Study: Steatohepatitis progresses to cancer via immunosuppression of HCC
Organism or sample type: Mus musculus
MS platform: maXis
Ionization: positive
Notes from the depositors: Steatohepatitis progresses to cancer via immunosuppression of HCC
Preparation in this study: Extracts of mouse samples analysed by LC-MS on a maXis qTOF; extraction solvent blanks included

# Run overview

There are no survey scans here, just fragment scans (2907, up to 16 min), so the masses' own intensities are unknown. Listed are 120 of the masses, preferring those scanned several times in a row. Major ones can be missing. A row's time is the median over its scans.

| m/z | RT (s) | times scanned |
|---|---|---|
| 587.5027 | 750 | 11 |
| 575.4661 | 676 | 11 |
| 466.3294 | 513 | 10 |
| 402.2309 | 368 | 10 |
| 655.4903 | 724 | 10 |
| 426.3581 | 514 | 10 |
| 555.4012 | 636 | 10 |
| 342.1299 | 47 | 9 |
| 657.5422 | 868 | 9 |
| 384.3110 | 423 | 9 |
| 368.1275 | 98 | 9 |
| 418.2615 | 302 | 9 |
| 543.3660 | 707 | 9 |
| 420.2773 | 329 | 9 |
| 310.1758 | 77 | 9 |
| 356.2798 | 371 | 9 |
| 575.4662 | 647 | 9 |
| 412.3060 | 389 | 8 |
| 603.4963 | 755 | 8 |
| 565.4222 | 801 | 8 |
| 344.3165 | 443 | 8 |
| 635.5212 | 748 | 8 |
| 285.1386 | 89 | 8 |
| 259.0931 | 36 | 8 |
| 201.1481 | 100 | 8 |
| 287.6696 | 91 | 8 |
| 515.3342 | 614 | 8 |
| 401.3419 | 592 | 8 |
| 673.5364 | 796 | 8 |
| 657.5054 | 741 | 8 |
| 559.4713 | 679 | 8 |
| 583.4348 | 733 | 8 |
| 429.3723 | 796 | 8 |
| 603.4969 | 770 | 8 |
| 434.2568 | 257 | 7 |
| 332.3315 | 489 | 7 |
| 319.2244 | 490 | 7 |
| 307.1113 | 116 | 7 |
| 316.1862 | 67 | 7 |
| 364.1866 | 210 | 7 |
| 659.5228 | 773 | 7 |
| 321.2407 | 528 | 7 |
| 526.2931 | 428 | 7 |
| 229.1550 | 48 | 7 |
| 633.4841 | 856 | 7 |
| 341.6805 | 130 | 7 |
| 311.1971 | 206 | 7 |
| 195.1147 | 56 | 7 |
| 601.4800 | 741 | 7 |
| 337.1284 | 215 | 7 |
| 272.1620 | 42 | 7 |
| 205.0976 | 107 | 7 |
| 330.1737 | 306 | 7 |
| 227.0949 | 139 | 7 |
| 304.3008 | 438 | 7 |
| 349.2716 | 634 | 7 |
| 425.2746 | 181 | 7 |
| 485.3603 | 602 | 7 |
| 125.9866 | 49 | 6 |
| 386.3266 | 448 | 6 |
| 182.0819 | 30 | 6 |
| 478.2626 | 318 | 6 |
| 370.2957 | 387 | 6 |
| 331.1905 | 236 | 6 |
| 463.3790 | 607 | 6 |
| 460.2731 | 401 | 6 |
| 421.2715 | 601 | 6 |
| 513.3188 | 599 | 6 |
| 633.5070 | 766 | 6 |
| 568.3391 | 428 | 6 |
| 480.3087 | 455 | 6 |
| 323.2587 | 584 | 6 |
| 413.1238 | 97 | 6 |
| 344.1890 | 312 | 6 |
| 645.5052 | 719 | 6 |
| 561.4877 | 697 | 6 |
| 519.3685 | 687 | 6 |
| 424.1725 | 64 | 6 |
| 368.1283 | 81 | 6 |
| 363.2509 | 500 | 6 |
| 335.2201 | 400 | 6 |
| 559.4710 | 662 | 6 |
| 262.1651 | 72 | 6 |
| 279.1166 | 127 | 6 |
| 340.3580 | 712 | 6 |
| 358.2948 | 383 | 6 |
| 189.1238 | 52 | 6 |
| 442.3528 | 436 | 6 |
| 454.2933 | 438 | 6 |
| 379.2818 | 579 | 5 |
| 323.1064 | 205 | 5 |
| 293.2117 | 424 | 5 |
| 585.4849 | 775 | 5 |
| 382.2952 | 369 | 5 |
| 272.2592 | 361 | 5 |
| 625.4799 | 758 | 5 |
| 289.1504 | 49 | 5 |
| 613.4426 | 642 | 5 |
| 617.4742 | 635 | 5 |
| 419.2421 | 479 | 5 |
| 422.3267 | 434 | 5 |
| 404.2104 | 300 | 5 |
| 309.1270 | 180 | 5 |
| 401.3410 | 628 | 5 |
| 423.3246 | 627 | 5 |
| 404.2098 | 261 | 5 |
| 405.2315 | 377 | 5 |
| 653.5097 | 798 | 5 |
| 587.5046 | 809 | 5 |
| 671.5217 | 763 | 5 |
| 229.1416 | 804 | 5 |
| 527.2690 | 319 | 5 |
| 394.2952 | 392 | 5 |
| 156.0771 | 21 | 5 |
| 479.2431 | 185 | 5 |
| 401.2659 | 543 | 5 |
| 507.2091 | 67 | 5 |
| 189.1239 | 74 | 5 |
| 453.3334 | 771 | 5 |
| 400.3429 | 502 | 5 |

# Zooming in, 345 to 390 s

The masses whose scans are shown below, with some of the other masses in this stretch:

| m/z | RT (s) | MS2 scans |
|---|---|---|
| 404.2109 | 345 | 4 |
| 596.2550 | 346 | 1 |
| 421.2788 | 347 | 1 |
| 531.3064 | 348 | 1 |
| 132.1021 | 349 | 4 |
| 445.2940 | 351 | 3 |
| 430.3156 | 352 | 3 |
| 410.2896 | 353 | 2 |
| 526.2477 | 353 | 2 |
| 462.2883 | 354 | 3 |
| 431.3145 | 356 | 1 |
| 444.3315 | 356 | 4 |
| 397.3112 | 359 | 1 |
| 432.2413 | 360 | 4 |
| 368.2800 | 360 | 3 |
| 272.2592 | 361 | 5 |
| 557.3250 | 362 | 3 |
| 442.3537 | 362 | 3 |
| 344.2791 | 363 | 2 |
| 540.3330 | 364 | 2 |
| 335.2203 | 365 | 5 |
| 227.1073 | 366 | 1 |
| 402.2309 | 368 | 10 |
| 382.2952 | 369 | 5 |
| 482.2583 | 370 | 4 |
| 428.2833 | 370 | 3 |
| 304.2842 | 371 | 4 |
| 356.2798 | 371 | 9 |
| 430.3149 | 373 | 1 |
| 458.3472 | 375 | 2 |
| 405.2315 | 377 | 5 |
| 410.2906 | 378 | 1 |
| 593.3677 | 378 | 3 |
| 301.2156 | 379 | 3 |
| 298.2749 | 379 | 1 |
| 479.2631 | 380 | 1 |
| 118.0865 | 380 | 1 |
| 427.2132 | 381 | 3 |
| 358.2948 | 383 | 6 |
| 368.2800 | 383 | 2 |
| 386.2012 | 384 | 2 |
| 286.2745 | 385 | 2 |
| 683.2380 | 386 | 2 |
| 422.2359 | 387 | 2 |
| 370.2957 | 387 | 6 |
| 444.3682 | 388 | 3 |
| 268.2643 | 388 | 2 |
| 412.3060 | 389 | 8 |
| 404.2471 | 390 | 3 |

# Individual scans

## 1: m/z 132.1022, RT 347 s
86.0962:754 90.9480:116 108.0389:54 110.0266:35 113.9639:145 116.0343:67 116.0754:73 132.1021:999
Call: Likely formula C6H13NO2 ([M+H]+, ion C6H14NO2+). Likely class: Carboxylic acids and derivatives.
Ranked candidates for C6H13NO2 [M+H]+: Leucine, CC(C)CC(N)C(=O)O (22%); Isoleucine, CCC(C)C(N)C(=O)O (5%); none of these (73%)
Peak assignments: 132.1021 precursor; 86.0962 C5H12N+

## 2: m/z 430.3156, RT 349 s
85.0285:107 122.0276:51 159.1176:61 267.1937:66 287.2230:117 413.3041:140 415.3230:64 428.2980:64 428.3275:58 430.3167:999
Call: Lipid: CAR 16:1;O2 (C23H43NO6, [M+H]+).
Peak assignments: 430.3167 precursor; 287.2230 C16H31O4+; 267.1937 C16H27O3+; 159.1176 C12H15+; 85.0285 C4H5O2+

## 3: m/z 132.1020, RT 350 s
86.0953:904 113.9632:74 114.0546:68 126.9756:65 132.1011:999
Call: Likely formula C6H13NO2 ([M+H]+, ion C6H14NO2+). Likely class: Carboxylic acids and derivatives.
Ranked candidates for C6H13NO2 [M+H]+: Leucine, CC(C)CC(N)C(=O)O (45%); Isoleucine, CCC(C)C(N)C(=O)O (10%); none of these (45%)
Peak assignments: 132.1011 precursor; 86.0953 C5H12N+

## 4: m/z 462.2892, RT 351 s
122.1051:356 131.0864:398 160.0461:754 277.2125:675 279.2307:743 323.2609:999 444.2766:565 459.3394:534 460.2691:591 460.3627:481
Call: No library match. No formula scored well. Mass differences fit H2O to 444.2766.

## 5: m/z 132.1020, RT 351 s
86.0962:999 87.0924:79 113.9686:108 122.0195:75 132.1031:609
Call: [M+H]+ of C6H13NO2; a weak lead is Leucine, CC(C)CC(N)C(=O)O or something close to it. Likely class: Carboxylic acids and derivatives.
Peak assignments: 132.1031 precursor; 86.0962 C5H12N+

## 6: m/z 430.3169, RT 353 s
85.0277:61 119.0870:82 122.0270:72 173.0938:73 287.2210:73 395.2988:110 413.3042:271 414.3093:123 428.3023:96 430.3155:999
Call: Ion formula probably C23H44NO6+. This scan alone may not settle the call.

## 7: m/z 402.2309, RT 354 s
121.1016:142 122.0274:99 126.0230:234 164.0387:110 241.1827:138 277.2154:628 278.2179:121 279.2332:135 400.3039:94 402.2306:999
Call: The ion is C20H36NO5S+. Likely class: Fatty Acyls.
Peak assignments: 402.2306 precursor; 279.2332 C18H31O2+; 277.2154 C18H29O2+; 164.0387 C5H10NO3S+; 126.0230 C2H8NO3S+; 122.0274 C3H8NO2S+; 121.1016 C9H13+

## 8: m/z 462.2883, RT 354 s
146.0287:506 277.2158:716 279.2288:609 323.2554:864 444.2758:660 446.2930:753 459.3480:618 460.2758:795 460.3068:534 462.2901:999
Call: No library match. Tentative formulas, best first: C23H44NO6S+, score 0.26. Mass differences fit H2O to 444.2758.

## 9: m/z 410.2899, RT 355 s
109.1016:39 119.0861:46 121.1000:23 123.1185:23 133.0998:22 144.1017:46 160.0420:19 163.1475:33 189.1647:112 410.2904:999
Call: Likely formula C23H39NO5 ([M+H]+, ion C23H40NO5+).
Peak assignments: 410.2904 precursor; 189.1647 C14H21+; 163.1475 C12H19+; 144.1017 C7H14NO2+; 133.0998 C10H13+; 121.1000 C9H13+; 119.0861 C9H11+; 109.1016 C8H13+

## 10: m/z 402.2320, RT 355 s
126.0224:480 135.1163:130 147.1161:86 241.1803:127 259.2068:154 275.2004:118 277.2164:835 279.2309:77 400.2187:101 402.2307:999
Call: Likely formula C20H35NO5S ([M+H]+, ion C20H36NO5S+). Likely class: Fatty Acyls.
Peak assignments: 402.2307 precursor; 279.2309 C18H31O2+; 275.2004 C18H27O2+; 241.1803 C14H25O3+; 147.1161 C11H15+; 135.1163 C10H15+; 126.0224 C2H8NO3S+

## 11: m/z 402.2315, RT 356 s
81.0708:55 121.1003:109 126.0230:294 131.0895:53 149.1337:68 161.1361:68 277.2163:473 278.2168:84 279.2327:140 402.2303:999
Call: A weak lead: FA 18:3;O amide of taurine, C20H35NO5S, [M+H]+. This scan alone may not settle the call.
Peak assignments: 402.2303 precursor; 279.2327 C18H31O2+; 161.1361 C9H21S+; 149.1337 C11H17+; 131.0895 C7H15S+; 126.0230 C2H8NO3S+; 121.1003 C9H13+; 81.0708 C6H9+

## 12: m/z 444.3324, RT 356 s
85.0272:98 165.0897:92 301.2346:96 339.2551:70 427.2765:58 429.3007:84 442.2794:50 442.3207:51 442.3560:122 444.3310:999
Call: acylcarnitine; CAR 17:1;O2; C24H45NO6; [M+H]+. The places of the oxygens and of any double bond are not determined.
Peak assignments: 444.3310 precursor; 301.2346 C17H33O4+; 165.0897 C10H13O2+; 85.0272 C4H5O2+

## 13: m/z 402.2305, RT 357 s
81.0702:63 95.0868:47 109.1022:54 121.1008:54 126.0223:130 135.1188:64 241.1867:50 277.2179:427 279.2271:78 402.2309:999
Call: Ion formula probably C20H36NO5S+. Likely class: Fatty Acyls.
Peak assignments: 402.2309 precursor; 126.0223 C2H8NO3S+; 121.1008 C9H13+; 109.1022 C8H13+; 95.0868 C7H11+; 81.0702 C6H9+

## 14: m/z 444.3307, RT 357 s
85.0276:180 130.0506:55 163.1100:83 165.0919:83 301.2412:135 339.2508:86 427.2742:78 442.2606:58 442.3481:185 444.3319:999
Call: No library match. No formula scored well.

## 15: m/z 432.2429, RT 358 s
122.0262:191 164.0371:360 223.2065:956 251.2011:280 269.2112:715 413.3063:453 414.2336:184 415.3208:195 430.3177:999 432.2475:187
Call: Likely formula C21H37NO6S ([M+H]+, ion C21H38NO6S+). Likely class: Carboxylic acids and derivatives.
Peak assignments: 414.2336 C21H36NO5S+; 269.2112 C16H29O3+; 251.2011 C16H27O2+; 223.2065 C15H27O+; 164.0371 C5H10NO3S+; 122.0262 C3H8NO2S+

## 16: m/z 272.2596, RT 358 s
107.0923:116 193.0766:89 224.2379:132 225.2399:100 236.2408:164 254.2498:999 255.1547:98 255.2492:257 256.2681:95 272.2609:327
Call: Ion formula probably C16H34NO2+.
Peak assignments: 272.2609 precursor; 254.2498 C16H32NO+; 224.2379 C15H30N+

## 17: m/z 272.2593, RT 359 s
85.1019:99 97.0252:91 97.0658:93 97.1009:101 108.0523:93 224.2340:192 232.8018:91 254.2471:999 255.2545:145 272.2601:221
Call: Likely formula C16H33NO2 ([M+H]+, ion C16H34NO2+).
Peak assignments: 272.2601 precursor; 254.2471 C16H32NO+; 97.1009 C7H13+; 97.0658 C6H9O+; 85.1019 C6H13+

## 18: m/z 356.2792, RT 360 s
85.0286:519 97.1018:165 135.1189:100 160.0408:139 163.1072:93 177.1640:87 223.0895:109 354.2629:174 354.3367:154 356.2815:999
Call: Ion formula probably C20H38NO4+.

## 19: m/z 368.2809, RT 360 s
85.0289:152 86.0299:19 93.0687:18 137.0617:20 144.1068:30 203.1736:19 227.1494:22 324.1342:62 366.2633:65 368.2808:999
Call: Ion formula probably C21H38NO4+.

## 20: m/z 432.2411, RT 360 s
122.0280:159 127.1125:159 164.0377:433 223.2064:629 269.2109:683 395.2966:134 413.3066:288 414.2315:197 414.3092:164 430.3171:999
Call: Likely formula C21H37NO6S ([M+H]+, ion C21H38NO6S+). Likely class: Carboxylic acids and derivatives.
Peak assignments: 414.2315 C21H36NO5S+; 269.2109 C16H29O3+; 223.2064 C15H27O+; 164.0377 C5H10NO3S+; 127.1125 C8H15O+; 122.0280 C3H8NO2S+

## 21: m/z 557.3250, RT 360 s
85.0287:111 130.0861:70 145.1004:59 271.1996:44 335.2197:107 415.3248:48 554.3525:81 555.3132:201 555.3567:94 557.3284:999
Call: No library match. No formula scored well. Small ions: 85.0287 C4H5O2+.

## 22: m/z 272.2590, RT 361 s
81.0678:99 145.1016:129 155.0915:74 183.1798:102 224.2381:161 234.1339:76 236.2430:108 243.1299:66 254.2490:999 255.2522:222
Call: Likely formula C16H33NO2 ([M+H]+, ion C16H34NO2+).
Peak assignments: 254.2490 C16H32NO+; 224.2381 C15H30N+

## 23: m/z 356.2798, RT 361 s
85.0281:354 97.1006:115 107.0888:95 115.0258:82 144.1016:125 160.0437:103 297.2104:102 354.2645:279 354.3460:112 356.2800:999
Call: Ion formula probably C20H38NO4+.

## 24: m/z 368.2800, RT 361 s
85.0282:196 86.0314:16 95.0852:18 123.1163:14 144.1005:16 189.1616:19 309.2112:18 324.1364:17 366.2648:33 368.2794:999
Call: The ion is C21H38NO4+. Likely class: Fatty Acyls.
Peak assignments: 368.2794 precursor; 189.1616 C14H21+; 144.1005 C7H14NO2+; 123.1163 C9H15+; 95.0852 C7H11+; 85.0282 C4H5O2+

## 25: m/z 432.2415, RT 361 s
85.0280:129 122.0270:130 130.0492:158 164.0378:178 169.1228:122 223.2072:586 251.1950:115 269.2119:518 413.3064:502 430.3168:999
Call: Likely formula C21H37NO6S ([M+H]+, ion C21H38NO6S+). Likely class: Carboxylic acids and derivatives.
Peak assignments: 269.2119 C16H29O3+; 223.2072 C15H27O+; 169.1228 C10H17O2+; 164.0378 C5H10NO3S+; 130.0492 C5H8NO3+; 122.0270 C3H8NO2S+; 85.0280 C4H5O2+

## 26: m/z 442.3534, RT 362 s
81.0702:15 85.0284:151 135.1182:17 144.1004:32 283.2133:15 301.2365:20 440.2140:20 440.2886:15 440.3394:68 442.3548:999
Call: [M+H]+ of CAR 18:1;O, C25H47NO5 (rule-based lipid annotation).
Peak assignments: 442.3548 precursor; 301.2365 C17H33O4+; 144.1004 C7H14NO2+; 135.1182 C10H15+; 85.0284 C4H5O2+; 81.0702 C6H9+

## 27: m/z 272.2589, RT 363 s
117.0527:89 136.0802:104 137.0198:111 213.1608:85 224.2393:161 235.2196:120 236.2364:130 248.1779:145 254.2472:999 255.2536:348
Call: The ion is C16H34NO2+.
Peak assignments: 254.2472 C16H32NO+; 236.2364 C16H30N+; 224.2393 C15H30N+

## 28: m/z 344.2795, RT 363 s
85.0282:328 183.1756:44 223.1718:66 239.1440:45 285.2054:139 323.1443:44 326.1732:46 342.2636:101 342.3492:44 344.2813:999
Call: The ion is C19H38NO4+. Likely class: Fatty Acyls.
Peak assignments: 344.2813 precursor; 285.2054 C16H29O4+; 183.1756 C12H23O+; 85.0282 C4H5O2+

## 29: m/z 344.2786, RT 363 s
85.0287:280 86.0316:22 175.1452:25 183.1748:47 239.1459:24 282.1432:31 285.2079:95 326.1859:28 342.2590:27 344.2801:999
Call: The ion is C19H38NO4+. Likely class: Fatty Acyls.
Peak assignments: 344.2801 precursor; 285.2079 C16H29O4+; 183.1748 C12H23O+; 85.0287 C4H5O2+

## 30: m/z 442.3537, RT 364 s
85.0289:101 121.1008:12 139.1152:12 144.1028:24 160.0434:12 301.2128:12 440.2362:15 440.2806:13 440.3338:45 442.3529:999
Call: Level 3: CAR 18:1;O | C25H47NO5 | [M+H]+.
Peak assignments: 442.3529 precursor; 144.1028 C7H14NO2+; 121.1008 C9H13+; 85.0289 C4H5O2+

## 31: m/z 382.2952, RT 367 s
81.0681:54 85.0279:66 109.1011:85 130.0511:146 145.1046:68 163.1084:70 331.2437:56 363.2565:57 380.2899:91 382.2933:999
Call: acylcarnitine; CAR 15:2; C22H39NO4; [M+H]+. Double-bond position and branching are not determined.
Peak assignments: 382.2933 precursor; 130.0511 C5H8NO3+; 109.1011 C8H13+; 85.0279 C4H5O2+; 81.0681 C6H9+

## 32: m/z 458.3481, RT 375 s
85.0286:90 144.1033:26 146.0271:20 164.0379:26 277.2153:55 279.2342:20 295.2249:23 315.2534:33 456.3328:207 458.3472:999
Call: Fragments are those of a acylcarnitine. Mass fits CAR 18:1;O2, C25H47NO6, as [M+H]+.
Peak assignments: 458.3472 precursor; 315.2534 C18H35O4+; 295.2249 C18H31O3+; 279.2342 C18H31O2+; 144.1033 C7H14NO2+; 85.0286 C4H5O2+

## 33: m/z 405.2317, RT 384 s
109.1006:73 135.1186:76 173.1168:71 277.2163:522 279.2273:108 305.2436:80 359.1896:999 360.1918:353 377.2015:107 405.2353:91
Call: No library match. No formula scored well. Mass differences fit C2H4 to 377.2015, C2H6O to 359.1896.

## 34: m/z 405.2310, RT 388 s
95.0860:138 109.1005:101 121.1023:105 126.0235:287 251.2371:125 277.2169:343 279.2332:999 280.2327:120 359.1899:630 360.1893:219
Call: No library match. No formula scored well. Mass differences fit C2H6O to 359.1899. Small ions: 121.1023 C9H13+, 95.0860 C7H11+.

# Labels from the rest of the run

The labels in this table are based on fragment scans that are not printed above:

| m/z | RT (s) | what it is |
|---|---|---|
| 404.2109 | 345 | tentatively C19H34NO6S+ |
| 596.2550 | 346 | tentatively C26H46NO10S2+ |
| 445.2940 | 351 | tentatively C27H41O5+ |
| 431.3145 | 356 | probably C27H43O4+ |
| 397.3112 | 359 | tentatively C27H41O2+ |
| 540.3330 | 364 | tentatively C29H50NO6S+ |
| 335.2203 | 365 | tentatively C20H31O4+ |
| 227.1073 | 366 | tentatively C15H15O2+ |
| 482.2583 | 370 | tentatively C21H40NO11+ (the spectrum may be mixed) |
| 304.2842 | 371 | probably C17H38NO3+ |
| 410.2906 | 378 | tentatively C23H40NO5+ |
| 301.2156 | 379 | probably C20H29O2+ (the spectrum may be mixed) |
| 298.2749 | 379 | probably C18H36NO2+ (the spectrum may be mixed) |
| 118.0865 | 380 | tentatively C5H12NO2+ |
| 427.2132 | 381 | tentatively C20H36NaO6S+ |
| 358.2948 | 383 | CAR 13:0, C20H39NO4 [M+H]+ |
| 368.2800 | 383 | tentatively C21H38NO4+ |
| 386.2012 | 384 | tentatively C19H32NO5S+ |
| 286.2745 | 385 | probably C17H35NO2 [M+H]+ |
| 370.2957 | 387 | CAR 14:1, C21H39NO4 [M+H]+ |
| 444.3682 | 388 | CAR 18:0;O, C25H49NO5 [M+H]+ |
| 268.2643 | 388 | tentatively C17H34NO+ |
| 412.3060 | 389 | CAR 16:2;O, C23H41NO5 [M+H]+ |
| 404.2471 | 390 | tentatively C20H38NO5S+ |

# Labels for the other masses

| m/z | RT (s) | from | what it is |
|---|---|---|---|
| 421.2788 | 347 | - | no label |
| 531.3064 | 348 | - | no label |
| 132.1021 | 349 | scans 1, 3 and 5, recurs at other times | tentatively Leucine or an isomer, C6H13NO2 [M+H]+ (perhaps background, or a peak's tail) |
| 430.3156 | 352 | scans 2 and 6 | CAR 16:1;O2, C23H43NO6 [M+H]+ |
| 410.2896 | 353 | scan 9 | probably C23H39NO5 [M+H]+ |
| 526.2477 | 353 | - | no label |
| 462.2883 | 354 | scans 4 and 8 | no label |
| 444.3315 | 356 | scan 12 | CAR 17:1;O2, C24H45NO6 [M+H]+ |
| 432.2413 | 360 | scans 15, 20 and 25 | probably C21H37NO6S [M+H]+ |
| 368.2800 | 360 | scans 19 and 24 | tentatively C21H38NO4+ |
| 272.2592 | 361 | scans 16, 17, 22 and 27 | probably C16H33NO2 [M+H]+ |
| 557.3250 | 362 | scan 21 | no label |
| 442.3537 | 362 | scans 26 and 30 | CAR 18:1;O, C25H47NO5 [M+H]+ |
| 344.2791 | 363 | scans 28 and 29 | C19H38NO4+ |
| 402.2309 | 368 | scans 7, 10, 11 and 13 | tentatively FA 18:3;O amide of taurine, C20H35NO5S [M+H]+ |
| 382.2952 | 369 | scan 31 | CAR 15:2, C22H39NO4 [M+H]+ |
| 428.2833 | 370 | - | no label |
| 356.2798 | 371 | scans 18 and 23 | tentatively C20H38NO4+ |
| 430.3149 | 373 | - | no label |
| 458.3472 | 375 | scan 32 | CAR 18:1;O2, C25H47NO6 [M+H]+ |
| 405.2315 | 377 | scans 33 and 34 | no label |
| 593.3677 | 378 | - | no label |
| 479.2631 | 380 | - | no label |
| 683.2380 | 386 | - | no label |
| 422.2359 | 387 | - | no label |